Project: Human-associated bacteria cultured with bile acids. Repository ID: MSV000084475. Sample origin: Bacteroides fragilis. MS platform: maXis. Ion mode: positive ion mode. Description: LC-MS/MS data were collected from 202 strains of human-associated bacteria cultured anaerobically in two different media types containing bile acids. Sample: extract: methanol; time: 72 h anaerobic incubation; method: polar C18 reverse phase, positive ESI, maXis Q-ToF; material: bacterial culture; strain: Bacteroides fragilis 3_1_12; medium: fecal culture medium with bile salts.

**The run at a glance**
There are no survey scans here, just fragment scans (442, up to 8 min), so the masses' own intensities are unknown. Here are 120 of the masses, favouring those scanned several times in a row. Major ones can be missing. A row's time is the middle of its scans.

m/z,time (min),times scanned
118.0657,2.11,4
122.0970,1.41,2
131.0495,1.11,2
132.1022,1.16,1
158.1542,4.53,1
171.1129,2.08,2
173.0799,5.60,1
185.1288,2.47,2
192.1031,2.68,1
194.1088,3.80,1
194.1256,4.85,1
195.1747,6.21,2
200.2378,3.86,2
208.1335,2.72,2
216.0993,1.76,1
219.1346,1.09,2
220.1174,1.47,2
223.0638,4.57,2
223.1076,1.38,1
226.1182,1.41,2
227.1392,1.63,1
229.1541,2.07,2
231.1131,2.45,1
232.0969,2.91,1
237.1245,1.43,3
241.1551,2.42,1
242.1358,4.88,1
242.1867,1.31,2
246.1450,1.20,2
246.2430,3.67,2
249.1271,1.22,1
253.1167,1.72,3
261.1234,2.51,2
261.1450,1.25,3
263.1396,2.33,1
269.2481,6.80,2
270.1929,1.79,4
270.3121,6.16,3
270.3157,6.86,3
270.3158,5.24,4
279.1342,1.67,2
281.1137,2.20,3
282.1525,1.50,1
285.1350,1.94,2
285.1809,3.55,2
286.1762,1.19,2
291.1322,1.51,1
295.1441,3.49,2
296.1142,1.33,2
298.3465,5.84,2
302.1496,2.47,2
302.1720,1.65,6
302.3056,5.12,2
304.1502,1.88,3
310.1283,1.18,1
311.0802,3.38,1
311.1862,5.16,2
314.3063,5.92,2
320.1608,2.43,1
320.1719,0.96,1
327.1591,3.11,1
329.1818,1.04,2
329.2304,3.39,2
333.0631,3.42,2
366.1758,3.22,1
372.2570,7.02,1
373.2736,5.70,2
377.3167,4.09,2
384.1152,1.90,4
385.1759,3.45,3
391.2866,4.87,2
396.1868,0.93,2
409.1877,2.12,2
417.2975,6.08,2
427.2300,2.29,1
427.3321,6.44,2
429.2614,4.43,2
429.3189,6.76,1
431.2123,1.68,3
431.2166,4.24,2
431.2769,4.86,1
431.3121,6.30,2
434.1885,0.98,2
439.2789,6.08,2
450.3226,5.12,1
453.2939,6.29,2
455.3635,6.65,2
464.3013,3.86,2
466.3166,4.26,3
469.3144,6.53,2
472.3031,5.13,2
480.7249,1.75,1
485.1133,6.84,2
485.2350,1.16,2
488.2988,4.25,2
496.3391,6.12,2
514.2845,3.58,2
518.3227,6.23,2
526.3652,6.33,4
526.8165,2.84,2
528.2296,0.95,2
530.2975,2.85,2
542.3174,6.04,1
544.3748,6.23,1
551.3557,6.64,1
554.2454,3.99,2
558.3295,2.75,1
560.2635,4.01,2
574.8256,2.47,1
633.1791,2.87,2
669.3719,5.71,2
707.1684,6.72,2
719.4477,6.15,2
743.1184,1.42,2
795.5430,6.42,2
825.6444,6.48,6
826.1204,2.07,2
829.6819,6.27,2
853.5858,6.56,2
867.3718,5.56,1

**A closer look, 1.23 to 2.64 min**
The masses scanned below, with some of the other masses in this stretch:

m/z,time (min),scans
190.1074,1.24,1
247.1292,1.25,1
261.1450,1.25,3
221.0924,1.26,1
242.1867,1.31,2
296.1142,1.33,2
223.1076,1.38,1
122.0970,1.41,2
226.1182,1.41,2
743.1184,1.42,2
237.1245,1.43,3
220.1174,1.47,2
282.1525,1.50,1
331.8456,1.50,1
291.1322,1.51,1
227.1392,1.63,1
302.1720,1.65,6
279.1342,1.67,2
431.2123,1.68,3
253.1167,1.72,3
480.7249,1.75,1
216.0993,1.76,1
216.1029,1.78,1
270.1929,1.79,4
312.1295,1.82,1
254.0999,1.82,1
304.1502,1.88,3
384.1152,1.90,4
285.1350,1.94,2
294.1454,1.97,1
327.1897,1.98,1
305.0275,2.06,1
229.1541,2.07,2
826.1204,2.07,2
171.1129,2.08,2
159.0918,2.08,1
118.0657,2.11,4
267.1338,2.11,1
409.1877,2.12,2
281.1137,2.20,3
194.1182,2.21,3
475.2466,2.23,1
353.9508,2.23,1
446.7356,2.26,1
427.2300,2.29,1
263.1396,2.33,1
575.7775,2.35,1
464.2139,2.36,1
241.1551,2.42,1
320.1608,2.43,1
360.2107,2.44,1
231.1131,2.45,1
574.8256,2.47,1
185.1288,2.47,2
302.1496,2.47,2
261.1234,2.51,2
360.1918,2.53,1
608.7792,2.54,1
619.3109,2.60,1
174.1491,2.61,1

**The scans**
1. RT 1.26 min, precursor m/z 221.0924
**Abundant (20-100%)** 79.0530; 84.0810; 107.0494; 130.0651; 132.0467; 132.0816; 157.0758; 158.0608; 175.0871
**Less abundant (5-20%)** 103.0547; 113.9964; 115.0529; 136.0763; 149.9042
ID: C11H13N2O3+; most likely C11H12N2O3 as [M+H]+. No structure assigned. Estimated probability 0.75.
Peaks: m/z 175.0871 C10H11N2O+ (CH2O2 lost) | m/z 158.0608 C10H8NO+ (CH5NO2 lost) | m/z 157.0758 C10H9N2+ (CH2O2 + H2O lost) | m/z 136.0763 C8H10NO+ (C3H3NO2 lost) | m/z 132.0816 C9H10N+ (C2H3NO3 lost) | m/z 130.0651 C9H8N+ (C2H5NO3 lost) | m/z 107.0494 C7H7O+ | m/z 103.0547 C8H7+ | m/z 84.0810 C5H10N+
Structure candidates, most likely first: 2-hydroxy-tryptophan, NC(Cc1c(O)[nH]c2ccccc12)C(=O)O as [M+H]+, p=0.15 | Indole-3-pyrubate, O=C(O)C(=O)Cc1c[nH]c2ccccc12 as [M+NH4]+, p=0.04 | 2-amino-3-(5-oxo-2,3-dihydroindol-3-yl)propanoic acid, NC(CC1CN=C2C=CC(=O)C=C21)C(=O)O as [M+H]+, p=0.03 | not listed, p=0.78

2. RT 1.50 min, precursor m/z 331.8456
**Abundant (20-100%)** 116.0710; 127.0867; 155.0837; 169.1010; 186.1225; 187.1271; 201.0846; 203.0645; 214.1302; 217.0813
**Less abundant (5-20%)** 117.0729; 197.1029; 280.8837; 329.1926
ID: Low-mass fragments fit 127.0867 C6H11N2O+, 116.0710 C5H10NO2+.

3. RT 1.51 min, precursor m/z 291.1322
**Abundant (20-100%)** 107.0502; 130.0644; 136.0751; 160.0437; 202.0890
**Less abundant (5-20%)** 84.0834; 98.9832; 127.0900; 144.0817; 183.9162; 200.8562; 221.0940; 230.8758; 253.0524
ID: Tentative composition C13H20N2NaO4+. Another ion of the same compound would help confirm this.

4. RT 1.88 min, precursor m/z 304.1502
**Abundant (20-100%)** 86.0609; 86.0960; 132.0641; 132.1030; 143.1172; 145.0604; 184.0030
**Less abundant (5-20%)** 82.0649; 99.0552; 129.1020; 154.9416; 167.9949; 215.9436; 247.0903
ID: Tentative composition C12H22N3O6+. Estimated probability 0.53.
Peaks: m/z 145.0604 C5H9N2O3+ | m/z 143.1172 C7H15N2O+ | m/z 129.1020 C6H13N2O+ | m/z 99.0552 C4H7N2O+ | m/z 86.0960 C5H12N+ | m/z 86.0609 C4H8NO+ | m/z 82.0649 C5H8N+
Structure candidates for C12H21N3O6 [M+H]+, most likely first: Asp-Gly-Leu, CC(C)CC(NC(=O)CNC(=O)C(N)CC(=O)O)C(=O)O, p=0.13 | Asp-Gly-Ile, CCC(C)C(NC(=O)CNC(=O)C(N)CC(=O)O)C(=O)O, p=0.08 | Leu-Gly-Asp, CC(C)CC(N)C(=O)NCC(=O)NC(CC(=O)O)C(=O)O, p=0.06 | Gly-Asp-Ile, CCC(C)C(NC(=O)C(CC(=O)O)NC(=O)CN)C(=O)O, p=0.03 | Gly-Leu-Asp, CC(C)CC(NC(=O)CN)C(=O)NC(CC(=O)O)C(=O)O, p=0.03 | not listed, p=0.67

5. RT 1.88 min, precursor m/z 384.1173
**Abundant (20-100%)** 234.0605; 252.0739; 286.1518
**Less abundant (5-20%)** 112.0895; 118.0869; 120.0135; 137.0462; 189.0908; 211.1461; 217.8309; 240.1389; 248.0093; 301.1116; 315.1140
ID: [M+H]+ of C14H17N5O8; a weak lead is S-N6-succinyladenosine, O=C(O)CC(Nc1ncnc2c1ncn2C1OC(CO)C(O)C1O)C(=O)O or something close to it. This scan alone may not settle the call. Estimated probability 0.67.
Peaks: m/z 234.0605 C8H12NO7+ | m/z 137.0462 C5H5N4O+ | m/z 118.0869 C5H12NO2+
Structure candidates for C14H17N5O8 [M+H]+, most likely first: S-N6-succinyladenosine, O=C(O)CC(Nc1ncnc2c1ncn2C1OC(CO)C(O)C1O)C(=O)O, p=0.42 | not listed, p=0.58

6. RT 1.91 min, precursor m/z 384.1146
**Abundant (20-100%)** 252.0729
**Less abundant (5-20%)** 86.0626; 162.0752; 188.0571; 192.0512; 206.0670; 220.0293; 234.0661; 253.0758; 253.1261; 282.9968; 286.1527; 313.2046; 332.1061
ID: Tentatively S-N6-succinyladenosine, O=C(O)CC(Nc1ncnc2c1ncn2C1OC(CO)C(O)C1O)C(=O)O (C14H17N5O8, [M+H]+). Estimated probability 0.51.
Peaks: m/z 252.0729 C9H10N5O4+ | m/z 188.0571 C8H6N5O+ | m/z 162.0752 C6H12NO4+
Structure candidates for C14H17N5O8 [M+H]+, most likely first: S-N6-succinyladenosine, O=C(O)CC(Nc1ncnc2c1ncn2C1OC(CO)C(O)C1O)C(=O)O, p=0.51 | not listed, p=0.49

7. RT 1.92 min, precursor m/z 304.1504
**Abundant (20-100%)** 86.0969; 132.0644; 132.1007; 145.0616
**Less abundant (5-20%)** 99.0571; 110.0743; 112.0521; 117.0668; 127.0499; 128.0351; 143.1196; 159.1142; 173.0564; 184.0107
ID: Tentative composition C12H22N3O6+. Estimated probability 0.77.
Peaks: m/z 173.0564 C6H9N2O4+ | m/z 145.0616 C5H9N2O3+ | m/z 128.0351 C5H6NO3+ | m/z 127.0499 C5H7N2O2+ | m/z 86.0969 C5H12N+
Structure candidates for C12H21N3O6 [M+H]+, most likely first: Asp-Gly-Leu, CC(C)CC(NC(=O)CNC(=O)C(N)CC(=O)O)C(=O)O, p=0.15 | Gly-Asp-Leu, CC(C)CC(NC(=O)C(CC(=O)O)NC(=O)CN)C(=O)O, p=0.10 | Asp-Gly-Ile, CCC(C)C(NC(=O)CNC(=O)C(N)CC(=O)O)C(=O)O, p=0.08 | Gly-Asp-Ile, CCC(C)C(NC(=O)C(CC(=O)O)NC(=O)CN)C(=O)O, p=0.06 | Leu-Gly-Asp, CC(C)CC(N)C(=O)NCC(=O)NC(CC(=O)O)C(=O)O, p=0.04 | not listed, p=0.57

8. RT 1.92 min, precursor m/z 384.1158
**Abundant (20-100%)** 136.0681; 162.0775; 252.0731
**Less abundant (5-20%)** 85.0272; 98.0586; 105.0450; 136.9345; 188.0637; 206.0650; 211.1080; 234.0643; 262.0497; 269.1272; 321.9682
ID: Tentatively S-N6-succinyladenosine, O=C(O)CC(Nc1ncnc2c1ncn2C1OC(CO)C(O)C1O)C(=O)O (C14H17N5O8, [M+H]+). Estimated probability 0.51.
Peaks: m/z 252.0731 C9H10N5O4+ | m/z 234.0643 C11H10N2O4+• | m/z 211.1080 C10H15N2O3+ | m/z 206.0650 C7H12NO6+ | m/z 162.0775 C7H8N5+ | m/z 105.0450 C6H5N2+
Structure candidates for C14H17N5O8 [M+H]+, most likely first: S-N6-succinyladenosine, O=C(O)CC(Nc1ncnc2c1ncn2C1OC(CO)C(O)C1O)C(=O)O, p=0.51 | not listed, p=0.49

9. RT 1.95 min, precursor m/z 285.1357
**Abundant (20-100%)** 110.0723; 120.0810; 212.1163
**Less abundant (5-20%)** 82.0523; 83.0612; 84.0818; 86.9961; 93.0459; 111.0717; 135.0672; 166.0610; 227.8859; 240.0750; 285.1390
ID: C15H17N4O2+; most likely C15H16N4O2 as [M+H]+. No structure assigned. This scan alone may not settle the call. Estimated probability 0.77.
Peaks: m/z 166.0610 C7H8N3O2+ | m/z 135.0672 C6H7N4+ | m/z 120.0810 C8H10N+ | m/z 83.0612 C4H7N2+
Structure candidates for C15H16N4O2 [M+H]+, most likely first: CYCLO(-HIS-PHE), O=C1NC(Cc2cnc[nH]2)C(=O)NC1Cc1ccccc1, p=0.11 | not listed, p=0.89

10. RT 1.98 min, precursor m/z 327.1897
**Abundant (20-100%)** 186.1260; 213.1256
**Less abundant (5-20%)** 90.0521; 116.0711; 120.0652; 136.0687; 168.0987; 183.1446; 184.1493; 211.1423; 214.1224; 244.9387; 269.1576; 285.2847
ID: Low-mass fragments fit 120.0652 C4H10NO3+, 116.0711 C5H10NO2+.

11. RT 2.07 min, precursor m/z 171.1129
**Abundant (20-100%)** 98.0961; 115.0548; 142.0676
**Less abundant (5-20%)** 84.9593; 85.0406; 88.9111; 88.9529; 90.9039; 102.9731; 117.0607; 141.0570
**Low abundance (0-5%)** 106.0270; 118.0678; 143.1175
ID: Tentative composition C8H15N2O2+. Some main peaks are unassigned, so the spectrum may be mixed.

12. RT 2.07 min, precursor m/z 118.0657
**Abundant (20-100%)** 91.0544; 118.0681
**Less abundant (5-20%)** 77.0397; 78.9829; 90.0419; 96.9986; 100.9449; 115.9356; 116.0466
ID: Composition C8H8N+; not identified further. This scan alone may not settle the call. Estimated probability 0.98.
Peaks: m/z 91.0544 C7H7+ (HCN lost)

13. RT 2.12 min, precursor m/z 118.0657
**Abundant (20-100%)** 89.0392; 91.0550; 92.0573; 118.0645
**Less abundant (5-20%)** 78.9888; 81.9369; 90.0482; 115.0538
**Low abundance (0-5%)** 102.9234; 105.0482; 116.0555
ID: Composition C8H8N+; not identified further. This scan alone may not settle the call. Estimated probability 0.96.
Peaks: m/z 118.0645 C8H8N+ precursor | m/z 91.0550 C7H7+ (HCN lost) | m/z 89.0392 C7H5+ (CH3N lost)

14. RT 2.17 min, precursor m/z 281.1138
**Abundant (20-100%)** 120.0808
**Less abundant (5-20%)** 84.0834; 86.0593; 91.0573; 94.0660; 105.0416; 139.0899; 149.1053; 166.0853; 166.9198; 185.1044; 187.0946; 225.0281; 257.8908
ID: Tentative composition C13H17N2O5+. Estimated probability 0.61. Class: Carboxylic acids and derivatives.
Peaks: m/z 166.0853 C9H12NO2+ | m/z 120.0808 C8H10N+ | m/z 94.0660 C6H8N+ | m/z 86.0593 C4H8NO+

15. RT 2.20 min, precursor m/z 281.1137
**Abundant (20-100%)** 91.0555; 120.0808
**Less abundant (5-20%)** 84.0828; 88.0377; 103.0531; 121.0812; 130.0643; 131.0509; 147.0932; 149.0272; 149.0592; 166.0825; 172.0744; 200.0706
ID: [M+H]+ of C13H16N2O5; a weak lead is Asp-Phe, NC(CC(=O)O)C(=O)NC(Cc1ccccc1)C(=O)O or something close to it. Estimated probability 0.56. Class: Carboxylic acids and derivatives.
Peaks: m/z 200.0706 C12H10NO2+ | m/z 149.0592 C9H9O2+ | m/z 130.0643 C9H8N+ | m/z 120.0808 C8H10N+

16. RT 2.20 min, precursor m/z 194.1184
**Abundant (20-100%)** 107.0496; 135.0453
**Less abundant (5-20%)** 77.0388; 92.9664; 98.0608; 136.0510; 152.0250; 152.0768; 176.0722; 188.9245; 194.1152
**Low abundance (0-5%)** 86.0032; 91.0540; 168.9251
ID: Composition C11H16NO2+; not identified further. This scan alone may not settle the call.

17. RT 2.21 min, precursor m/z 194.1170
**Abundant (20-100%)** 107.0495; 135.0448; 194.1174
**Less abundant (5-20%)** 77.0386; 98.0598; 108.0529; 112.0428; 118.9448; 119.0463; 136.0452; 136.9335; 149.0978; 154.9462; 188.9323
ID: Composition C11H16NO2+; not identified further. This scan alone may not settle the call. Estimated probability 0.97.
Peaks: m/z 194.1174 C11H16NO2+ precursor | m/z 135.0448 C8H7O2+ (C3H9N lost) | m/z 107.0495 C7H7O+ (C4H9NO lost) | m/z 98.0598 C5H8NO+ (C6H8O lost) | m/z 77.0386 C6H5+

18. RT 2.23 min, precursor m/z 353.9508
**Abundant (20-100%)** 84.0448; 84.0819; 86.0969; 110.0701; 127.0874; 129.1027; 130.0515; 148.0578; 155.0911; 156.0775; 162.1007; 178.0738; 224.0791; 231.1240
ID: Low-mass fragments fit 129.1027 C6H13N2O+, 127.0874 C6H11N2O+, 86.0969 C5H12N+, 84.0448 C4H6NO+. Commonly read as 86.0969 (leucine or isoleucine immonium), 84.0448 (glutamate or glutamine fragment), though other structures fit.

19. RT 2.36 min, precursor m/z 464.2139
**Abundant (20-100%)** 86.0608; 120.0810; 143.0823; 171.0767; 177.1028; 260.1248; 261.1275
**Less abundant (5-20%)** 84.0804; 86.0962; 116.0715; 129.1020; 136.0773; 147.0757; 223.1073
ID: C21H30N5O7+; most likely C21H29N5O7 as [M+H]+. No structure assigned. Estimated probability 0.95. Class: Carboxylic acids and derivatives.
Peaks: m/z 260.1248 C10H18N3O5+ | m/z 223.1073 C11H15N2O3+ | m/z 177.1028 C10H13N2O+ | m/z 171.0767 C7H11N2O3+ | m/z 147.0757 C5H11N2O3+ | m/z 143.0823 C6H11N2O2+ | m/z 129.1020 C6H13N2O+ | m/z 120.0810 C8H10N+ | m/z 116.0715 C5H10NO2+ | m/z 86.0962 C5H12N+ | m/z 86.0608 C4H8NO+ | m/z 84.0804 C5H10N+
Structure candidates for C21H29N5O7 [M+H]+, most likely first: CC(NC(=O)CNC(=O)C1CC(O)CN1C(=O)C(Cc1ccccc1)NC(=O)CN)C(=O)O (in silico), p=0.22 | not listed, p=0.78

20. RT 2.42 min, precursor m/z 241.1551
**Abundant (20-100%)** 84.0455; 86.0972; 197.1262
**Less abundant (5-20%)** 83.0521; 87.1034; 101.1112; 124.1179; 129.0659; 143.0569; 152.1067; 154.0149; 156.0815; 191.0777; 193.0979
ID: Tentative composition C12H21N2O3+. Estimated probability 0.80. Class: Carboxylic acids and derivatives.
Peaks: m/z 193.0979 C10H13N2O2+ | m/z 156.0815 C11H10N+ | m/z 152.1067 C9H14NO+ (C3H7NO2 lost) | m/z 129.0659 C5H9N2O2+ | m/z 86.0972 C5H12N+

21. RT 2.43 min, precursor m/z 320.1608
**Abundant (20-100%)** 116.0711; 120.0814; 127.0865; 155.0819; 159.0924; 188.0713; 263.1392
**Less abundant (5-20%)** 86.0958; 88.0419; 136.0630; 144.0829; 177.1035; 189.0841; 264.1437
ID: C16H22N3O4+; most likely C16H21N3O4 as [M+H]+. No structure assigned. Estimated probability 0.96.
Peaks: m/z 263.1392 C14H19N2O3+ (C2H3NO lost) | m/z 188.0713 C11H10NO2+ | m/z 159.0924 C10H11N2+ | m/z 155.0819 C7H11N2O2+ | m/z 127.0865 C6H11N2O+ | m/z 120.0814 C8H10N+ | m/z 116.0711 C5H10NO2+ | m/z 86.0958 C5H12N+
Structure candidates for C16H21N3O4 [M+H]+, most likely first: Gly-Phe-Pro, NCC(=O)NC(Cc1ccccc1)C(=O)N1CCCC1C(=O)O, p=0.11 | Gly-Pro-Phe, NCC(=O)N1CCCC1C(=O)NC(Cc1ccccc1)C(=O)O, p=0.05 | not listed, p=0.84

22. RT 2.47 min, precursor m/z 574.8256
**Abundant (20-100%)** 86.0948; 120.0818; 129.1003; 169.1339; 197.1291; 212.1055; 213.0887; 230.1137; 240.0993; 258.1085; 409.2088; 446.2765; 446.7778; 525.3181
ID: Low-mass fragments fit 169.1339 C9H17N2O+.

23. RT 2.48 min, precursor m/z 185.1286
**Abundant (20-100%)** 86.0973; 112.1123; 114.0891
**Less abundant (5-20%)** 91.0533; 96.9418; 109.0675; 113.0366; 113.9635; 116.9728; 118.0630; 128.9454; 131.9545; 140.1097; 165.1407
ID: Composition C9H17N2O2+; not identified further.

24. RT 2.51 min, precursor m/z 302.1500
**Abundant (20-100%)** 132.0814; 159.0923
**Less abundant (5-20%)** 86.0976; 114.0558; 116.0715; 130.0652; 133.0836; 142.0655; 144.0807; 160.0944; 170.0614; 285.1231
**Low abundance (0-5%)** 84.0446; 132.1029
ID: [M+H]+ of C16H19N3O3; probably trp-pro, NC(Cc1c[nH]c2ccccc12)C(=O)N1CCCC1C(=O)O or a near isomer. Estimated probability 0.82. Class: Carboxylic acids and derivatives.
Peaks: m/z 285.1231 C16H17N2O3+ (NH3 lost) | m/z 159.0923 C10H11N2+ | m/z 144.0807 C10H10N+ | m/z 142.0655 C10H8N+ | m/z 132.0814 C9H10N+ | m/z 130.0652 C9H8N+ | m/z 116.0715 C5H10NO2+ | m/z 114.0558 C5H8NO2+

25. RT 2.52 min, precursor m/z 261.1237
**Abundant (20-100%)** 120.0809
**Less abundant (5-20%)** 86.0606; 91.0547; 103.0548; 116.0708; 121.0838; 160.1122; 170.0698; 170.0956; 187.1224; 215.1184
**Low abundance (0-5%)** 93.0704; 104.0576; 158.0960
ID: Tentatively cyclo(Phe-4-Hyp), O=C1C(Cc2ccccc2)N=C(O)C2CC(O)CN12 (C14H16N2O3, [M+H]+). Estimated probability 0.66. Class: Carboxylic acids and derivatives.
Peaks: m/z 215.1184 C13H15N2O+ (CH2O2 lost) | m/z 187.1224 C12H15N2+ (C2H2O3 lost) | m/z 170.0956 C12H12N+ (C2H5NO3 lost) | m/z 160.1122 C11H14N+ | m/z 158.0960 C11H12N+ | m/z 120.0809 C8H10N+ | m/z 116.0708 C5H10NO2+ | m/z 103.0548 C8H7+ | m/z 91.0547 C7H7+ | m/z 86.0606 C4H8NO+
Structure candidates for C14H16N2O3 [M+H]+, most likely first: cyclo(Phe-4-Hyp), O=C1C(Cc2ccccc2)N=C(O)C2CC(O)CN12, p=0.66 | cyclo(-L-Phe-D-6-Hyp), O=C1C(Cc2ccccc2)N=C(O)C2(O)CCCN12, p=0.10 | not listed, p=0.24

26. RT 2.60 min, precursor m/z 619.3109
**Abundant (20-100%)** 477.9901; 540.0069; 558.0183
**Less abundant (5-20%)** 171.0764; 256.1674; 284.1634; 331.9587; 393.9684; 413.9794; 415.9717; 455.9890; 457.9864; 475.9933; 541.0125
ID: Tentative composition C29H43N6O9+. This scan alone may not settle the call. Some main peaks are unassigned, so the spectrum may be mixed.

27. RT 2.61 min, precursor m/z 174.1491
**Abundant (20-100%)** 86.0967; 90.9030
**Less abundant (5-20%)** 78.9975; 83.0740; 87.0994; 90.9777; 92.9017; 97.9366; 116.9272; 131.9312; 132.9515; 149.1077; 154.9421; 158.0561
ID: C9H20NO2+; most likely C9H19NO2 as [M+H]+. No structure assigned. Estimated probability 0.90.
Peaks: m/z 86.0967 C5H12N+ (C4H8O2 lost)

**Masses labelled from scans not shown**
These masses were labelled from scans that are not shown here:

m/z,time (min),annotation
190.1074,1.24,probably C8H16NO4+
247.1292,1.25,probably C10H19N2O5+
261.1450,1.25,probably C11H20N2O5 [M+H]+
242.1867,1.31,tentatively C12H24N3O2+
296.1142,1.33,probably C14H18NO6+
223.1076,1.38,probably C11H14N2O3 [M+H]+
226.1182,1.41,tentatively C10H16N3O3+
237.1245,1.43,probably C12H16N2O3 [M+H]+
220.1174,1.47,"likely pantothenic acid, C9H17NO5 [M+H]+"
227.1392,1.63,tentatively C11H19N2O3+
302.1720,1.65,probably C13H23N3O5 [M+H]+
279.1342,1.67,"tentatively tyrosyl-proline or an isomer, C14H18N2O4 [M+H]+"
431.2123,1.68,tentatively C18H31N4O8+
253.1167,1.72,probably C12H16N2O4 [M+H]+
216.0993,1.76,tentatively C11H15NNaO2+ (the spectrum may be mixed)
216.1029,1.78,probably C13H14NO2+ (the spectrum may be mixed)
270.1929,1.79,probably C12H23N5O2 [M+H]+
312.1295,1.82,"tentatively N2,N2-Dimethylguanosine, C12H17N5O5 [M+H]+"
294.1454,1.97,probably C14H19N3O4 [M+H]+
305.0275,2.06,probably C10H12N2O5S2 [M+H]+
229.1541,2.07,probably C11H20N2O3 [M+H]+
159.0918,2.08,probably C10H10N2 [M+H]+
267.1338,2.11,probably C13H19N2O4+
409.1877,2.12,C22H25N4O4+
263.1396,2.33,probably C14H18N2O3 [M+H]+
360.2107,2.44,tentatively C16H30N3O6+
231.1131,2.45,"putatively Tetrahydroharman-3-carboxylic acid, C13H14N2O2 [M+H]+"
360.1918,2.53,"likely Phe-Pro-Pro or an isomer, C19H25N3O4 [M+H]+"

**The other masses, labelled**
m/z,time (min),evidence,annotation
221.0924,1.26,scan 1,probably C11H12N2O3 [M+H]+
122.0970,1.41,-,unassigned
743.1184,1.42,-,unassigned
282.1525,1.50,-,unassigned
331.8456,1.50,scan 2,unassigned
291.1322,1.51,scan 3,tentatively C13H20N2NaO4+
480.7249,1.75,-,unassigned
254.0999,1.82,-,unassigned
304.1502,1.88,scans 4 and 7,tentatively C12H22N3O6+
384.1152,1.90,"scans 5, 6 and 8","tentatively S-N6-succinyladenosine or an isomer, C14H17N5O8 [M+H]+"
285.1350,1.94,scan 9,probably C15H16N4O2 [M+H]+
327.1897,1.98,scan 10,unassigned
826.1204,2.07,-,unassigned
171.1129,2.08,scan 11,tentatively C8H15N2O2+ (the spectrum may be mixed)
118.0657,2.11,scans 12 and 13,probably C8H8N+
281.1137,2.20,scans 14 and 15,"tentatively Asp-Phe or an isomer, C13H16N2O5 [M+H]+"
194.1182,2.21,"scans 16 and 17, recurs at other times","probably C11H16NO2+ (perhaps background, or a peak's tail)"
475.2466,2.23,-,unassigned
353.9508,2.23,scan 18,unassigned
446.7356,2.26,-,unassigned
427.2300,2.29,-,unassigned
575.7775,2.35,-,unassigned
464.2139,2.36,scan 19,probably C21H29N5O7 [M+H]+
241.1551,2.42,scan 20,tentatively C12H21N2O3+
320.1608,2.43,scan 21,probably C16H21N3O4 [M+H]+
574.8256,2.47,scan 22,unassigned
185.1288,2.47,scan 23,probably C9H17N2O2+
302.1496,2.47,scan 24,"likely trp-pro or an isomer, C16H19N3O3 [M+H]+"
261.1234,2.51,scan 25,"tentatively cyclo(Phe-4-Hyp), C14H16N2O3 [M+H]+"
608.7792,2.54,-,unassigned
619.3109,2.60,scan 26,tentatively C29H43N6O9+ (the spectrum may be mixed)
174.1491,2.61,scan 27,probably C9H19NO2 [M+H]+